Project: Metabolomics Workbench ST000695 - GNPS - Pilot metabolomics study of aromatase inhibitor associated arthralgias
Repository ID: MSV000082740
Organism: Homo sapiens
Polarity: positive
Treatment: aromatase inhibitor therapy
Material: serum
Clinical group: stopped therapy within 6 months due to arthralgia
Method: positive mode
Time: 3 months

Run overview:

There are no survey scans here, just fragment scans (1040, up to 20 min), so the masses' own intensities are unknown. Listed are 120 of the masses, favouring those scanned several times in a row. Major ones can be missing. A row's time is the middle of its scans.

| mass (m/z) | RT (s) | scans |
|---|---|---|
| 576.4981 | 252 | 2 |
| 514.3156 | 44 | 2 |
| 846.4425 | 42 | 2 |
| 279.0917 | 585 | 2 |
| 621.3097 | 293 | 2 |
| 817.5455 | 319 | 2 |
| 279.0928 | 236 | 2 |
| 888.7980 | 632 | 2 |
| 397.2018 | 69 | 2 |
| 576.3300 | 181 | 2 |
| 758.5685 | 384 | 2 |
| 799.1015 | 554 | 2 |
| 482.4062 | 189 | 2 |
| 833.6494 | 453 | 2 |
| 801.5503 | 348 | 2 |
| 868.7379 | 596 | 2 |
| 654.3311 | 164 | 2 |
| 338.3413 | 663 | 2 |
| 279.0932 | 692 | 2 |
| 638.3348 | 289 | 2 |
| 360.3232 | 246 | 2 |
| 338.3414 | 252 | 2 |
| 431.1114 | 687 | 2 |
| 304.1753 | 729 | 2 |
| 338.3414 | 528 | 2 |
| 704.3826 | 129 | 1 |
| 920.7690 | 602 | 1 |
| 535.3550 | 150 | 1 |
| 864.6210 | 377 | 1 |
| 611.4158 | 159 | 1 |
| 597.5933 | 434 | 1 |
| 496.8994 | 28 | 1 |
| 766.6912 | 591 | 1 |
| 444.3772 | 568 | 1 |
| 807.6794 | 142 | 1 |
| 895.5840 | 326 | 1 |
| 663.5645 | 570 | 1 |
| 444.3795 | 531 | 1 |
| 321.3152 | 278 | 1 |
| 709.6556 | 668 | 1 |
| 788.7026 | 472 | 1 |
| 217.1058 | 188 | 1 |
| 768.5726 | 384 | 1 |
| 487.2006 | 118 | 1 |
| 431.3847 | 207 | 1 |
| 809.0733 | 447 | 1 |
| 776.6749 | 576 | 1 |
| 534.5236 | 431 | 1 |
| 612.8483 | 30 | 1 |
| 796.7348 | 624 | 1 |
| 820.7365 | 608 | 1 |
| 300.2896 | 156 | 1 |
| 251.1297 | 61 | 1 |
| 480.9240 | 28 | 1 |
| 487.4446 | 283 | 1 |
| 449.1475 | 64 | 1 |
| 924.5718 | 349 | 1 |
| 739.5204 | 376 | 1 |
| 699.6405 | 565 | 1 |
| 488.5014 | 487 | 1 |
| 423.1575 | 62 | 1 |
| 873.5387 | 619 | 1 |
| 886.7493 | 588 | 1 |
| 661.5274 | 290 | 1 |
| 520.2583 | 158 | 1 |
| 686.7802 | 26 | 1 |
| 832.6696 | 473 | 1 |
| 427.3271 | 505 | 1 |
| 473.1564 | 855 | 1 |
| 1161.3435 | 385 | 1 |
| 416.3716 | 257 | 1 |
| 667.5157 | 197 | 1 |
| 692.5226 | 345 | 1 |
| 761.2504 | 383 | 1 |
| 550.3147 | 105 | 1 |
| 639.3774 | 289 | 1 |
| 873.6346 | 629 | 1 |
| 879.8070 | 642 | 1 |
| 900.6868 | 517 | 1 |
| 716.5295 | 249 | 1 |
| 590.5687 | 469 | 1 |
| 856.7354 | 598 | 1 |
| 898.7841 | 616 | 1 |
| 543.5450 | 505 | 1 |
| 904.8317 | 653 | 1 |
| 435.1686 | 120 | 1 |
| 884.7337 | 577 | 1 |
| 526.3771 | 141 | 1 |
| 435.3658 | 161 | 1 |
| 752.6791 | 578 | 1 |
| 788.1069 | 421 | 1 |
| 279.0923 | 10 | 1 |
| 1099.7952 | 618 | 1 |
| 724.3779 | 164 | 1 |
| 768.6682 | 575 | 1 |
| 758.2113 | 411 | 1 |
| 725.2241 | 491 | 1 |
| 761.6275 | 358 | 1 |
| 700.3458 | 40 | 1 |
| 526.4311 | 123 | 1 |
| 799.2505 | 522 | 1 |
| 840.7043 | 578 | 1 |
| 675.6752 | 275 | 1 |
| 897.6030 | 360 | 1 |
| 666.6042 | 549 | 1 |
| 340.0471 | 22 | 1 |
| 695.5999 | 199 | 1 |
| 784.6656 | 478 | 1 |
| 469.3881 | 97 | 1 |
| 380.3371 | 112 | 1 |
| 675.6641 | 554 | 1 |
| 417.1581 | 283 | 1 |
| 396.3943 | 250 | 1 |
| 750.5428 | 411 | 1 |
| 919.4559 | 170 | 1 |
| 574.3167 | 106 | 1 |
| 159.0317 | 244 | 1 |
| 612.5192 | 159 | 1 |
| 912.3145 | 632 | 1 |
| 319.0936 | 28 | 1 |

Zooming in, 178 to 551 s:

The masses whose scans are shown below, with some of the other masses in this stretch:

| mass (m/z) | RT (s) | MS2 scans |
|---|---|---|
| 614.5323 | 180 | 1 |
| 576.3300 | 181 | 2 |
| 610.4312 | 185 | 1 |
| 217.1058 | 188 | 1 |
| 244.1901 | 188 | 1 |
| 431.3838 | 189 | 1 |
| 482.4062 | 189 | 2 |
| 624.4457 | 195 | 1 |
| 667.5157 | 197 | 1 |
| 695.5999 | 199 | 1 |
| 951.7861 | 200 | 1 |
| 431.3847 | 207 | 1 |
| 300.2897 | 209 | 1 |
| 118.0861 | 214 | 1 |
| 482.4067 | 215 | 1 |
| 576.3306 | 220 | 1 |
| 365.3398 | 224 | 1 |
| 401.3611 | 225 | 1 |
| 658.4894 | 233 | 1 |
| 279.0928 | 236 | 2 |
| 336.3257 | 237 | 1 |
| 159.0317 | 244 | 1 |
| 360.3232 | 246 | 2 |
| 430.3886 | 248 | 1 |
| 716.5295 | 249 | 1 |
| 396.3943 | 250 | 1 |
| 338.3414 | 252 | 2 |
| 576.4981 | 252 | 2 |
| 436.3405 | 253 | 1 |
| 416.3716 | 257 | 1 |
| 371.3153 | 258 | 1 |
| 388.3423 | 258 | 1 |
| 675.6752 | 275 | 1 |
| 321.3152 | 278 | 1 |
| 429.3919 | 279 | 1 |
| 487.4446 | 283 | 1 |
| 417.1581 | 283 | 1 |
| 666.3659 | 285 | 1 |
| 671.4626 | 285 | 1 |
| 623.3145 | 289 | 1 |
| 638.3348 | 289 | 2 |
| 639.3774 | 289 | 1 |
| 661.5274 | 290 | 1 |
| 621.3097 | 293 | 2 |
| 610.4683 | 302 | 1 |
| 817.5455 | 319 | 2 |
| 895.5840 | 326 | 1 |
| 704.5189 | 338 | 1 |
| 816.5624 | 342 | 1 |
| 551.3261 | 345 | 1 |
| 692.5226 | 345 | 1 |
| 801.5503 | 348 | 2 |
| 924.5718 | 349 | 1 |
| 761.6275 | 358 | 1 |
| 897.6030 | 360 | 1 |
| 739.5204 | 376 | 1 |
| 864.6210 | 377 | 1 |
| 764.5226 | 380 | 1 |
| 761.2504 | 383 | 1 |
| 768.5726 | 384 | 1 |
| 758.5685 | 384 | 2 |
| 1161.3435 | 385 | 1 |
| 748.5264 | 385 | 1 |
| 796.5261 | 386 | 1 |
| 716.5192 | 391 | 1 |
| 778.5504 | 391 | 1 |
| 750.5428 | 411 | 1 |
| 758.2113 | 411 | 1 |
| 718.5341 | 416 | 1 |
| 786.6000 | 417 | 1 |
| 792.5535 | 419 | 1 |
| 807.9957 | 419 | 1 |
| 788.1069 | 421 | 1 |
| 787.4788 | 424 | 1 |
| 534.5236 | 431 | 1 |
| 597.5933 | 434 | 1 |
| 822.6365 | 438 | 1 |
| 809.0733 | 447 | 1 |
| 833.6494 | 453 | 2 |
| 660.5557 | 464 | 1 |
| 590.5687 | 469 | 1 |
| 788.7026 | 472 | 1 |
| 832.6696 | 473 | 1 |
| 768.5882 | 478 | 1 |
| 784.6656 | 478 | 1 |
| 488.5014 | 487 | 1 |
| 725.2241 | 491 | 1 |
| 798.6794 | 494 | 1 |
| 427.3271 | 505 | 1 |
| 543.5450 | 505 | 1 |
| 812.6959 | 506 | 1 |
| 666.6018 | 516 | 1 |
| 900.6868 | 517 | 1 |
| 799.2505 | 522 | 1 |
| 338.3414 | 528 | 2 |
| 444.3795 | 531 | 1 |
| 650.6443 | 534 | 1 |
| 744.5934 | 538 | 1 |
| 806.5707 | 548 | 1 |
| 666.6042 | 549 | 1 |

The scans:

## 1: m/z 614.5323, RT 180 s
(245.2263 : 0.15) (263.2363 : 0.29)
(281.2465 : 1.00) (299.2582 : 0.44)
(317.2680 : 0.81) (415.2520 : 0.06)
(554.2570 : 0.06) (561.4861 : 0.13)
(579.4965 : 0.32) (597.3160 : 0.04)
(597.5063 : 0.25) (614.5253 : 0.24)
Ion C36H72NO6+, likely [M+NH4]+ of C36H68O6; structure open.
Peaks: m/z 597.5063 C36H69O6+ loss of NH3; m/z 579.4965 C36H67O5+ loss of H2O + NH3; m/z 561.4861 C36H65O4+ loss of 2 H2O + NH3; m/z 317.2680 C18H37O4+; m/z 299.2582 C18H35O3+; m/z 281.2465 C18H33O2+; m/z 263.2363 C18H31O+; m/z 245.2263 C18H29+

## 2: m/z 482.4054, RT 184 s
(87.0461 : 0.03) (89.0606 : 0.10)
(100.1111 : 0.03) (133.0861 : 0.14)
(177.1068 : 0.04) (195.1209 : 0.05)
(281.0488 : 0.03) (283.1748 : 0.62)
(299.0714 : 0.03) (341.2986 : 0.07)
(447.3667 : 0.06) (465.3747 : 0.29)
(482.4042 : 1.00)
Ion C25H56NO7+, likely [M+NH4]+ of C25H52O7; structure open.
Peaks: m/z 482.4042 precursor; m/z 447.3667 C25H51O6+ loss of H2O + NH3; m/z 283.1748 C12H27O7+
Possible structures for C25H52O7 [M+NH4]+ (probability): CCCCCCCCCCCCCOCCOCCOCCOCCOCCOCCO, p=22%; CCCCCCCCCCCC(C)OCCOCCOCCOCCOCCOCCO (in silico), p=10%; other, p=68%

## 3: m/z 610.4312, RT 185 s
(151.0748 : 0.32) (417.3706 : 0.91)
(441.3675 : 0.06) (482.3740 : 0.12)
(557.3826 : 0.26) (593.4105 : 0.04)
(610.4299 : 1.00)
Ion C34H60NO8+, likely [M+NH4]+ of C34H56O8; structure open.
Peaks: m/z 610.4299 precursor; m/z 557.3826 C34H53O6+ loss of 2 H2O + NH3; m/z 482.3740 C32H50O3+•; m/z 417.3706 C28H49O2+; m/z 151.0748 C9H11O2+
Possible structures for C34H56O8 [M+NH4]+ (probability): Cc1c(OC2OC(C(=O)O)C(O)C(O)C2O)cc2c(c1C)OC(C)(CCCC(C)CCCC(C)CCCC(C)C)CC2 (in silico), p=19%; other, p=81%

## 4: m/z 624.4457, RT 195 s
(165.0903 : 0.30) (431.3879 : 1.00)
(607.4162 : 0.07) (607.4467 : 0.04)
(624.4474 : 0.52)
Ion C35H62NO8+, likely [M+NH4]+ of C35H58O8; structure open.
Peaks: m/z 624.4474 precursor; m/z 431.3879 C29H51O2+; m/z 165.0903 C10H13O2+
Possible structures for C35H58O8 [M+NH4]+ (probability): Cc1c(C)c2c(c(C)c1OC1OC(C(=O)O)C(O)C(O)C1O)CCC(C)(CCCC(C)CCCC(C)CCCC(C)C)O2 (in silico), p=23%; other, p=77%

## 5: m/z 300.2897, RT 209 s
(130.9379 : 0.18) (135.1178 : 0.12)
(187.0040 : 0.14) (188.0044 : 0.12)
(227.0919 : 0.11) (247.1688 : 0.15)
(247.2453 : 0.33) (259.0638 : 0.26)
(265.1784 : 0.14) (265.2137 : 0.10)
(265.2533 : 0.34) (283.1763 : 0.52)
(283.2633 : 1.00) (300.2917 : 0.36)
Losses from the precursor: NH3 to 283.2633, H2O + NH3 to 265.2533.

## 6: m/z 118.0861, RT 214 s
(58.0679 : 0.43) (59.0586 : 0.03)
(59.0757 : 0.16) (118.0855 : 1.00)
The ion is C5H12NO2+.

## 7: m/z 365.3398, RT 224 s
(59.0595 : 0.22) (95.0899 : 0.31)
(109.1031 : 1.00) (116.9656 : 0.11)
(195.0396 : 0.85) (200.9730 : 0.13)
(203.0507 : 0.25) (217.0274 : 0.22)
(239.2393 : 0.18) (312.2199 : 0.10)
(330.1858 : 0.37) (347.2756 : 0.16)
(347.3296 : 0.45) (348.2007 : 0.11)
Losses from the precursor: H2O to 347.3296. By mass alone: 59.0595 C2H7N2+.

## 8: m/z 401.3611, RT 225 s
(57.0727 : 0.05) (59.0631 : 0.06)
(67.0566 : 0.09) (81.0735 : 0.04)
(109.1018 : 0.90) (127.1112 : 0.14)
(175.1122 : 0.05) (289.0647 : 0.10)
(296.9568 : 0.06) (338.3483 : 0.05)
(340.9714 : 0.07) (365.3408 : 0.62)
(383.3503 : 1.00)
Ion C24H49O4+, likely [M+H]+ of C24H48O4; structure open.
Peaks: m/z 383.3503 C24H47O3+ loss of H2O; m/z 365.3408 C24H45O2+ loss of 2 H2O; m/z 127.1112 C8H15O+; m/z 109.1018 C8H13+

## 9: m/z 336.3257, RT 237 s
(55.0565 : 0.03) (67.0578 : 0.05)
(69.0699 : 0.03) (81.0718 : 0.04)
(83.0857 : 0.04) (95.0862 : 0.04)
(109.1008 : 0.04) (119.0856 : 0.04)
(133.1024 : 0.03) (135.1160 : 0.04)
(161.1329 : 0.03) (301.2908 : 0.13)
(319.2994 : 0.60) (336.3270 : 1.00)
The ion is C22H42NO+.
Peaks: m/z 336.3270 precursor; m/z 319.2994 C22H39O+ loss of NH3; m/z 301.2908 C22H37+ loss of H2O + NH3; m/z 161.1329 C12H17+; m/z 135.1160 C10H15+; m/z 133.1024 C10H13+; m/z 119.0856 C9H11+; m/z 109.1008 C8H13+; m/z 95.0862 C7H11+; m/z 83.0857 C6H11+; m/z 69.0699 C5H9+

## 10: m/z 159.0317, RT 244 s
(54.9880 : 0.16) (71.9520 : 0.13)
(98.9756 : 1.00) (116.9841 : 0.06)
Reads as inorganic or metal-containing ion.

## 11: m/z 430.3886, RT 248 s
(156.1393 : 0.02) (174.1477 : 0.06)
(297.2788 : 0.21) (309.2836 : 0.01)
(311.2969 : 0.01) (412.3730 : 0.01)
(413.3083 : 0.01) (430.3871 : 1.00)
The ion is C25H52NO4+.
Peaks: m/z 430.3871 precursor; m/z 311.2969 C20H39O2+; m/z 297.2788 C19H37O2+; m/z 156.1393 C9H18NO+

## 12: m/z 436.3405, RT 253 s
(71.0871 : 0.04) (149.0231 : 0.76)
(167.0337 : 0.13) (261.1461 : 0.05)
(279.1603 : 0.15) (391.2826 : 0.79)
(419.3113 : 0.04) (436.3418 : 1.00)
Ion C26H46NO4+, likely [M+NH4]+ of C26H42O4; structure open.
Peaks: m/z 436.3418 precursor; m/z 391.2826 C24H39O4+ loss of C2H7N; m/z 279.1603 C16H23O4+; m/z 167.0337 C8H7O4+; m/z 149.0231 C8H5O3+

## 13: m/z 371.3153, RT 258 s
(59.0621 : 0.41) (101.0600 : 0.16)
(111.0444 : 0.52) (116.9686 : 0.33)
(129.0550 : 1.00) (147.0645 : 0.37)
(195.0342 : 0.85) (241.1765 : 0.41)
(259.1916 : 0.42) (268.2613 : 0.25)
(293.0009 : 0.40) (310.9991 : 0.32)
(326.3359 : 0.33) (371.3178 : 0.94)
Likely Di(2-ethylhexyl) adipate, CCCCC(CC)COC(=O)CCCCC(=O)OCC(CC)CCCC (C22H42O4, [M+H]+).

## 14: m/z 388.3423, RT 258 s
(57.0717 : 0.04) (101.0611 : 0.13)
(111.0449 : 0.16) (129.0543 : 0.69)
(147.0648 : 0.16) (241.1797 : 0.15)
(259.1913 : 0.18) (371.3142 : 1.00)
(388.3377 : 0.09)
Elutes with scan 13, and together they fit one molecule, C22H42O4, as [M+H]+ there and [M+NH4]+ here. The ion is then C22H46NO4+.
Peaks: m/z 371.3142 C22H43O4+ loss of NH3; m/z 259.1913 C14H27O4+; m/z 147.0648 C6H11O4+; m/z 129.0543 C6H9O3+; m/z 111.0449 C6H7O2+

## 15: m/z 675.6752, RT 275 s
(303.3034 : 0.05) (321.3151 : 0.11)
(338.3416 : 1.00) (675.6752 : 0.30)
The ion is C44H87N2O2+. Likely class: Fatty Acyls.
Peaks: m/z 675.6752 precursor; m/z 338.3416 C22H44NO+; m/z 321.3151 C22H41O+; m/z 303.3034 C22H39+

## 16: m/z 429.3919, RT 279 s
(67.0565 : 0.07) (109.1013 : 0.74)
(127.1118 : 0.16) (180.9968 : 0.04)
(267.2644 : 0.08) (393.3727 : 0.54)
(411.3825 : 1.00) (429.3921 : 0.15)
Ion C26H53O4+, likely [M+H]+ of C26H52O4; structure open.
Peaks: m/z 429.3921 precursor; m/z 411.3825 C26H51O3+ loss of H2O; m/z 393.3727 C26H49O2+ loss of 2 H2O; m/z 127.1118 C8H15O+; m/z 109.1013 C8H13+

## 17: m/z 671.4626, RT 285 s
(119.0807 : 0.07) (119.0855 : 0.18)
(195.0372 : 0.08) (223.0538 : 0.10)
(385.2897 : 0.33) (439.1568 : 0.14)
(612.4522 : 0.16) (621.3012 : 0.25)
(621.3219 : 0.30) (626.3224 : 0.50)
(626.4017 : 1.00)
By mass alone: 119.0855 C9H11+, 119.0807 C4H11N2O2+.

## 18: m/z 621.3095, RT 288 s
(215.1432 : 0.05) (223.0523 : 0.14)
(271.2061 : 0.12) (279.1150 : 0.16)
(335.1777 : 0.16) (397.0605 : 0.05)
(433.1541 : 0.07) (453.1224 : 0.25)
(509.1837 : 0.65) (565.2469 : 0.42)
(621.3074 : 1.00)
Ion C33H51O7P2+, likely [M+H]+ of C33H50O7P2; structure open.
Peaks: m/z 621.3074 precursor; m/z 565.2469 C29H43O7P2+ loss of C4H8; m/z 509.1837 C25H35O7P2+; m/z 453.1224 C21H27O7P2+; m/z 433.1541 C19H31O7P2+; m/z 397.0605 C17H19O7P2+; m/z 279.1150 C15H20O3P+; m/z 271.2061 C19H27O+; m/z 223.0523 C11H12O3P+; m/z 215.1432 C15H19O+

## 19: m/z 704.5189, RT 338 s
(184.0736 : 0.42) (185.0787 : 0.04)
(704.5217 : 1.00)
Level 3: PC 30:1 | C38H74NO8P | [M+H]+.
Peaks: m/z 704.5217 precursor; m/z 184.0736 C5H15NO4P+

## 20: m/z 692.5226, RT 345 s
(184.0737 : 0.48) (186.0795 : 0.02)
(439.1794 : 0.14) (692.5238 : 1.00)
Probably PC 29:0, C37H74NO8P, as [M+H]+.
Peaks: m/z 692.5238 precursor; m/z 184.0737 C5H15NO4P+

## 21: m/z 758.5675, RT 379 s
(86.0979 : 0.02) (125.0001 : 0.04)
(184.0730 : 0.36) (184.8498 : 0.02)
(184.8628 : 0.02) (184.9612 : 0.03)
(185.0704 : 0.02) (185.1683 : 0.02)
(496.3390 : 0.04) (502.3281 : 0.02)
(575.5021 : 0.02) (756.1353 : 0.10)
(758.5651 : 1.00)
[M+H]+ of PC 34:2, C42H80NO8P (rule-based lipid annotation).
Peaks: m/z 758.5651 precursor; m/z 575.5021 C37H67O4+; m/z 502.3281 C26H49NO6P+; m/z 496.3390 C24H51NO7P+; m/z 184.0730 C5H15NO4P+; m/z 125.0001 C2H6O4P+

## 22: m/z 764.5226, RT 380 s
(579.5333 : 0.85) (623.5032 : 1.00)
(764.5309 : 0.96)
PE 38:6, C43H74NO8P, [M+H]+; phosphatidylethanolamine by its class-specific fragments.
Peaks: m/z 764.5309 precursor; m/z 623.5032 C41H67O4+; m/z 579.5333 C37H71O4+

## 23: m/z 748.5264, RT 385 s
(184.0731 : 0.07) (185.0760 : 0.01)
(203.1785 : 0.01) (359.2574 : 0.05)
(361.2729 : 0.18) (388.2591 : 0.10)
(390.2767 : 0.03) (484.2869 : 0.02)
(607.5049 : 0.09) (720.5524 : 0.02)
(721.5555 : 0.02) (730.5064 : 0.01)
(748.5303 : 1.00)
The ion is C43H75NO7P+.
Peaks: m/z 748.5303 precursor; m/z 390.2767 C20H41NO4P+; m/z 388.2591 C20H39NO4P+; m/z 361.2729 C23H37O3+; m/z 359.2574 C23H35O3+; m/z 203.1785 C15H23+; m/z 184.0731 C5H15NO4P+

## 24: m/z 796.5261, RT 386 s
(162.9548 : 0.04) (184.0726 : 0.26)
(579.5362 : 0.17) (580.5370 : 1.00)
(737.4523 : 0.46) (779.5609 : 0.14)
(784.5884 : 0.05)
Appears at about the same time as scan 21, and the two masses fit one molecule, C42H80NO8P, as [M+H]+ there and [M+K]+ here. Probably PC 34:2, C42H80NO8P, as [M+K]+. This ion alone may not settle the call.
Peaks: m/z 737.4523 C39H71KO8P+ loss of C3H9N; m/z 162.9548 C2H5KO4P+

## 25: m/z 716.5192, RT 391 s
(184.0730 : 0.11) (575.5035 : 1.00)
The ion is C39H75NO8P+.
Peaks: m/z 575.5035 C37H67O4+; m/z 184.0730 C5H15NO4P+

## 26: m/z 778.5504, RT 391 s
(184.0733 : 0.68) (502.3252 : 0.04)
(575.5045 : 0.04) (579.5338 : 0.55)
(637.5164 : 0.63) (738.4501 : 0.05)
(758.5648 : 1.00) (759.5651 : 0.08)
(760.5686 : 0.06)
Tentative composition C43H82KNO6P+. This ion alone may not settle the call.

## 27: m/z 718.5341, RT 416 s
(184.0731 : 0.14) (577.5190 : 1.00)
The ion is C39H77NO8P+. Likely class: Glycerophospholipids.
Peaks: m/z 577.5190 C37H69O4+; m/z 184.0731 C5H15NO4P+

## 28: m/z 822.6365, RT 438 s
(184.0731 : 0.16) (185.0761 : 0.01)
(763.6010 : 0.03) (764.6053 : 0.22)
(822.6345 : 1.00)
Level 3: PC O-40:5 | C48H88NO7P | [M+H]+.
Peaks: m/z 822.6345 precursor; m/z 764.6053 C46H85O6P+•; m/z 763.6010 C46H84O6P+ loss of C2H5NO; m/z 184.0731 C5H15NO4P+

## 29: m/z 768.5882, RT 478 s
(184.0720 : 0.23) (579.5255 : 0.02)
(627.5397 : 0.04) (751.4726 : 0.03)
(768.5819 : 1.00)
Lipid: PC O-36:4 (C44H82NO7P, [M+H]+).
Peaks: m/z 627.5397 C41H71O4+

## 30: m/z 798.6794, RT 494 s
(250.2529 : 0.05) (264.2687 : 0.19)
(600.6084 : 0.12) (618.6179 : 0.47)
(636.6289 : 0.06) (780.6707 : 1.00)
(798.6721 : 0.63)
Formula only (level 4): C47H91NO8, [M+H]+.
Peaks: m/z 780.6707 C47H90NO7+ loss of H2O; m/z 636.6289 C41H82NO3+; m/z 618.6179 C41H80NO2+; m/z 600.6084 C41H78NO+; m/z 264.2687 C18H34N+; m/z 250.2529 C17H32N+

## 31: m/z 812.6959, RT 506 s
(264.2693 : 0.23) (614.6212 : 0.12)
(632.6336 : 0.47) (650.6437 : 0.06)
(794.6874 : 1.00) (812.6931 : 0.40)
The ion is C48H94NO8+.
Peaks: m/z 812.6931 precursor; m/z 794.6874 C48H92NO7+ loss of H2O; m/z 650.6437 C42H84NO3+; m/z 632.6336 C42H82NO2+; m/z 614.6212 C42H80NO+; m/z 264.2693 C18H34N+

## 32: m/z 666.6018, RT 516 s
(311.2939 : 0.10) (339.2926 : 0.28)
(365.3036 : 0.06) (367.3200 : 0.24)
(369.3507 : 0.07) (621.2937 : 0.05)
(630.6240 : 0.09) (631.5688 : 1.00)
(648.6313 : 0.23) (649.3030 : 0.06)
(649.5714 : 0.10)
The ion is C41H80NO5+. Likely class: Glycerolipids.
Peaks: m/z 631.5688 C41H75O4+ loss of H2O + NH3; m/z 367.3200 C23H43O3+; m/z 365.3036 C23H41O3+; m/z 339.2926 C24H37N+•; m/z 311.2939 C20H39O2+

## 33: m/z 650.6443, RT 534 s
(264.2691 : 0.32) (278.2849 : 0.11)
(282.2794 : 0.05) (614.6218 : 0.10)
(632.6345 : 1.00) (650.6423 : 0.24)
[M+H]+ of Cer 42:1;O2, C42H83NO3 (rule-based lipid annotation). Only the total of carbons and double bonds is known.
Peaks: m/z 650.6423 precursor; m/z 632.6345 C42H82NO2+ loss of H2O; m/z 614.6218 C42H80NO+ loss of 2 H2O; m/z 282.2794 C18H36NO+; m/z 278.2849 C19H36N+; m/z 264.2691 C18H34N+

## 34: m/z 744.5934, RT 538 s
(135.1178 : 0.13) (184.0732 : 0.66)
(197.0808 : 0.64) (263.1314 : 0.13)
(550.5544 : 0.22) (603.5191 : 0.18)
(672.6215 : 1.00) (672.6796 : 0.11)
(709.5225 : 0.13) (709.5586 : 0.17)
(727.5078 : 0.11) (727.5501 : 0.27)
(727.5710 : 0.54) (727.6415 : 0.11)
Lipid: PC O-34:2 (C42H82NO7P, [M+H]+).
Peaks: m/z 709.5586 C42H78O6P+ loss of H2O + NH3; m/z 550.5544 C36H72NO2+; m/z 197.0808 C10H13O4+; m/z 184.0732 C5H15NO4P+; m/z 135.1178 C10H15+

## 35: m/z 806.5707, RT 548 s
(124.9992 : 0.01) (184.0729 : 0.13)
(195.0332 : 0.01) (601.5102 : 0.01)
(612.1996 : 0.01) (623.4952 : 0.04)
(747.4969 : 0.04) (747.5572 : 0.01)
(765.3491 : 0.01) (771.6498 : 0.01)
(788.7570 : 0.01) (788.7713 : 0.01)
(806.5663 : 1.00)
A weak lead: PC 38:6, C46H80NO8P, [M+H]+. A better scan would help confirm this.
Peaks: m/z 806.5663 precursor; m/z 747.4969 C43H72O8P+ loss of C3H9N; m/z 184.0729 C5H15NO4P+; m/z 124.9992 C2H6O4P+

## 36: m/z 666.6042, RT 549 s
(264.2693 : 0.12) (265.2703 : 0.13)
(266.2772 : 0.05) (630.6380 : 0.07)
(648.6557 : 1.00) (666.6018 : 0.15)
Tentative composition C41H80NO5+. This ion alone may not settle the call. Much of the strong signal is not assigned to this ion.

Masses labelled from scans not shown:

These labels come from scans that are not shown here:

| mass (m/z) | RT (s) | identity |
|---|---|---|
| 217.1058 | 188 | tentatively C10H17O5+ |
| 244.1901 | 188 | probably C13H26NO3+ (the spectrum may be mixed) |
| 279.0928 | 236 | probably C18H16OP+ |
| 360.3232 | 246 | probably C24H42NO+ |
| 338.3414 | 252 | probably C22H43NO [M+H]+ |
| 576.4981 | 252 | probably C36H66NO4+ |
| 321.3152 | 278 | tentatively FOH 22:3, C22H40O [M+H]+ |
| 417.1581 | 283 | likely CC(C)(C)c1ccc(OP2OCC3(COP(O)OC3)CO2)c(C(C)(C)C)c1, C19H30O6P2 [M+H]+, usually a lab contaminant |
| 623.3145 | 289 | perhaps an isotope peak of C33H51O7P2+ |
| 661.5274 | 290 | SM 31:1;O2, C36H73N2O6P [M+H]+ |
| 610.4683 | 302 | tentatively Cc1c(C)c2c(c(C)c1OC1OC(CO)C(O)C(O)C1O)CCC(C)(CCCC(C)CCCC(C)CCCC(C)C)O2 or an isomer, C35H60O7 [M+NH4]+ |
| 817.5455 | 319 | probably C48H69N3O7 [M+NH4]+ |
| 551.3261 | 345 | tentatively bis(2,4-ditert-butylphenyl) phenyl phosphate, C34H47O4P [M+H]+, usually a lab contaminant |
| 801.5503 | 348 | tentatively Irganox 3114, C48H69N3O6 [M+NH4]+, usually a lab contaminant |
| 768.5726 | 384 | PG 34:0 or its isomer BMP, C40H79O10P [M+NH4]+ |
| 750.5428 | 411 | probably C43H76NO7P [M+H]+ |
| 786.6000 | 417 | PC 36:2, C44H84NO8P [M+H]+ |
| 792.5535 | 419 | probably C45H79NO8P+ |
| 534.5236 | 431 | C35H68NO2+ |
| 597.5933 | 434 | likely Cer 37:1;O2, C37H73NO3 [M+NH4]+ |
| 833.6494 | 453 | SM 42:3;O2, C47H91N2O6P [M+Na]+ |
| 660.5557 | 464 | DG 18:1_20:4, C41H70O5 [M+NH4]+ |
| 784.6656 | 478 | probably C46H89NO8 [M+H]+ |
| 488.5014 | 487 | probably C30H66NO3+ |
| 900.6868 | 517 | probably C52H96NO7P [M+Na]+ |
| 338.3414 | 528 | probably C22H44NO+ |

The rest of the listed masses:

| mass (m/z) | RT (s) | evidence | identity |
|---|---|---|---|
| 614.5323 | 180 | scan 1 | probably C36H68O6 [M+NH4]+ |
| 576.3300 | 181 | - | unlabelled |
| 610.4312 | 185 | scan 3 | probably C34H56O8 [M+NH4]+ |
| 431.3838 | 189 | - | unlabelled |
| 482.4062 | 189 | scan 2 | probably C25H52O7 [M+NH4]+ |
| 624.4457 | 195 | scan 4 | probably C35H58O8 [M+NH4]+ |
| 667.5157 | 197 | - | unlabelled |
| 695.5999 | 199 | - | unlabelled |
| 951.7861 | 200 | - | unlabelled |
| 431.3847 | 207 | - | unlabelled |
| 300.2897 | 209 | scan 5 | unlabelled |
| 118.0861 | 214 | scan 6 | probably C5H12NO2+ |
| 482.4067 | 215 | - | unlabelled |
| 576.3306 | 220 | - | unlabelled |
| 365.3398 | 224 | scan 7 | unlabelled |
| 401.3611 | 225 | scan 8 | probably C24H48O4 [M+H]+ |
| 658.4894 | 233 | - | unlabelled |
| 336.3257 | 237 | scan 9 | C22H42NO+ |
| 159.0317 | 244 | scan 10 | probably an inorganic or metal-containing ion |
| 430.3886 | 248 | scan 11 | C25H52NO4+ |
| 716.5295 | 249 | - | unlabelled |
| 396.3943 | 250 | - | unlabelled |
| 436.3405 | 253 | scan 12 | probably C26H42O4 [M+NH4]+ |
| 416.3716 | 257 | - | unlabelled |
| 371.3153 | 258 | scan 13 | likely Di(2-ethylhexyl) adipate, C22H42O4 [M+H]+, usually a lab contaminant |
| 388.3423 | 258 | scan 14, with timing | probably [M+NH4]+ of the molecule that gives 371.3153 (likely Di(2-ethylhexyl) adipate), usually a lab contaminant |
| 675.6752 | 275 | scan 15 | C44H87N2O2+ |
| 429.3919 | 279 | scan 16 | probably C26H52O4 [M+H]+ |
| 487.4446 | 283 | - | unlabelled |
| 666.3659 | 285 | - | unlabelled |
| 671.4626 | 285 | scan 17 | unlabelled |
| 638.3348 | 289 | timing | probably [M+NH4]+ of the molecule that gives 621.3097 (C33H50O7P2) |
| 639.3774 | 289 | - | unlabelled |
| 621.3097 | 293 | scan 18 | probably C33H50O7P2 [M+H]+ |
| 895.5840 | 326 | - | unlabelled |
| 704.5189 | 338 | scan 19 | PC 30:1, C38H74NO8P [M+H]+ |
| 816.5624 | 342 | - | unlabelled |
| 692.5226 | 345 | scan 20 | likely PC 29:0, C37H74NO8P [M+H]+ |
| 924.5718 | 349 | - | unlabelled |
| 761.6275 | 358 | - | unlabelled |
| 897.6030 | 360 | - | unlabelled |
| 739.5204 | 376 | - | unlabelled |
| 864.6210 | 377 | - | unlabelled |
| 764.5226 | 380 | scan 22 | PE 38:6, C43H74NO8P [M+H]+ |
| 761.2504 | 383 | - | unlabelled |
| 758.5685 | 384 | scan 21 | PC 34:2, C42H80NO8P [M+H]+ |
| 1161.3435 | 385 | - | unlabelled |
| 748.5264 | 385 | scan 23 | C43H75NO7P+ |
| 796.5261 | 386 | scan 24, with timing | probably [M+K]+ of the molecule that gives 758.5685 (PC 34:2) |
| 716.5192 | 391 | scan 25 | C39H75NO8P+ |
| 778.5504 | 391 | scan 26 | tentatively C43H82KNO6P+ |
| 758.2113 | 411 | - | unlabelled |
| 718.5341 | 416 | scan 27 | C39H77NO8P+ |
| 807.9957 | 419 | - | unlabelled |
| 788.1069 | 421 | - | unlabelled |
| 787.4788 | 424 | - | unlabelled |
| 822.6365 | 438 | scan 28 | PC O-40:5, C48H88NO7P [M+H]+ |
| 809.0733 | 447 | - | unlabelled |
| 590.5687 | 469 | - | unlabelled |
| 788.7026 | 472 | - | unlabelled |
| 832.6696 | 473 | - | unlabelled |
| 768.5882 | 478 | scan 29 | PC O-36:4, C44H82NO7P [M+H]+ |
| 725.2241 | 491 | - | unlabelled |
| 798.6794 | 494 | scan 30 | probably C47H91NO8 [M+H]+ |
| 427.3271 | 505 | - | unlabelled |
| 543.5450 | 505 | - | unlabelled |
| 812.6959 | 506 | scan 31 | C48H94NO8+ |
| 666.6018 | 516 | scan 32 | C41H80NO5+ |
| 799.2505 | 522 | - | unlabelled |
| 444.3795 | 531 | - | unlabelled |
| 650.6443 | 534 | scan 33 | Cer 42:1;O2, C42H83NO3 [M+H]+ |
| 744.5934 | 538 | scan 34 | PC O-34:2, C42H82NO7P [M+H]+ |
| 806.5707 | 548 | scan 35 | tentatively PC 38:6, C46H80NO8P [M+H]+ |
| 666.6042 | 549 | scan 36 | tentatively C41H80NO5+ (the spectrum may be mixed) |

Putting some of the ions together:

- At 258 s, 2 masses probably come from one molecule, likely Di(2-ethylhexyl) adipate (C22H42O4), usually a lab contaminant: 371.3153 [M+H]+ and 388.3423 [M+NH4]+.
- At 293 s, 2 masses probably come from one molecule, C33H50O7P2: 621.3097 [M+H]+ and 638.3348 [M+NH4]+.
- At 384 s, 2 masses probably come from one molecule, PC 34:2 (C42H80NO8P): 758.5685 [M+H]+ and 796.5261 [M+K]+.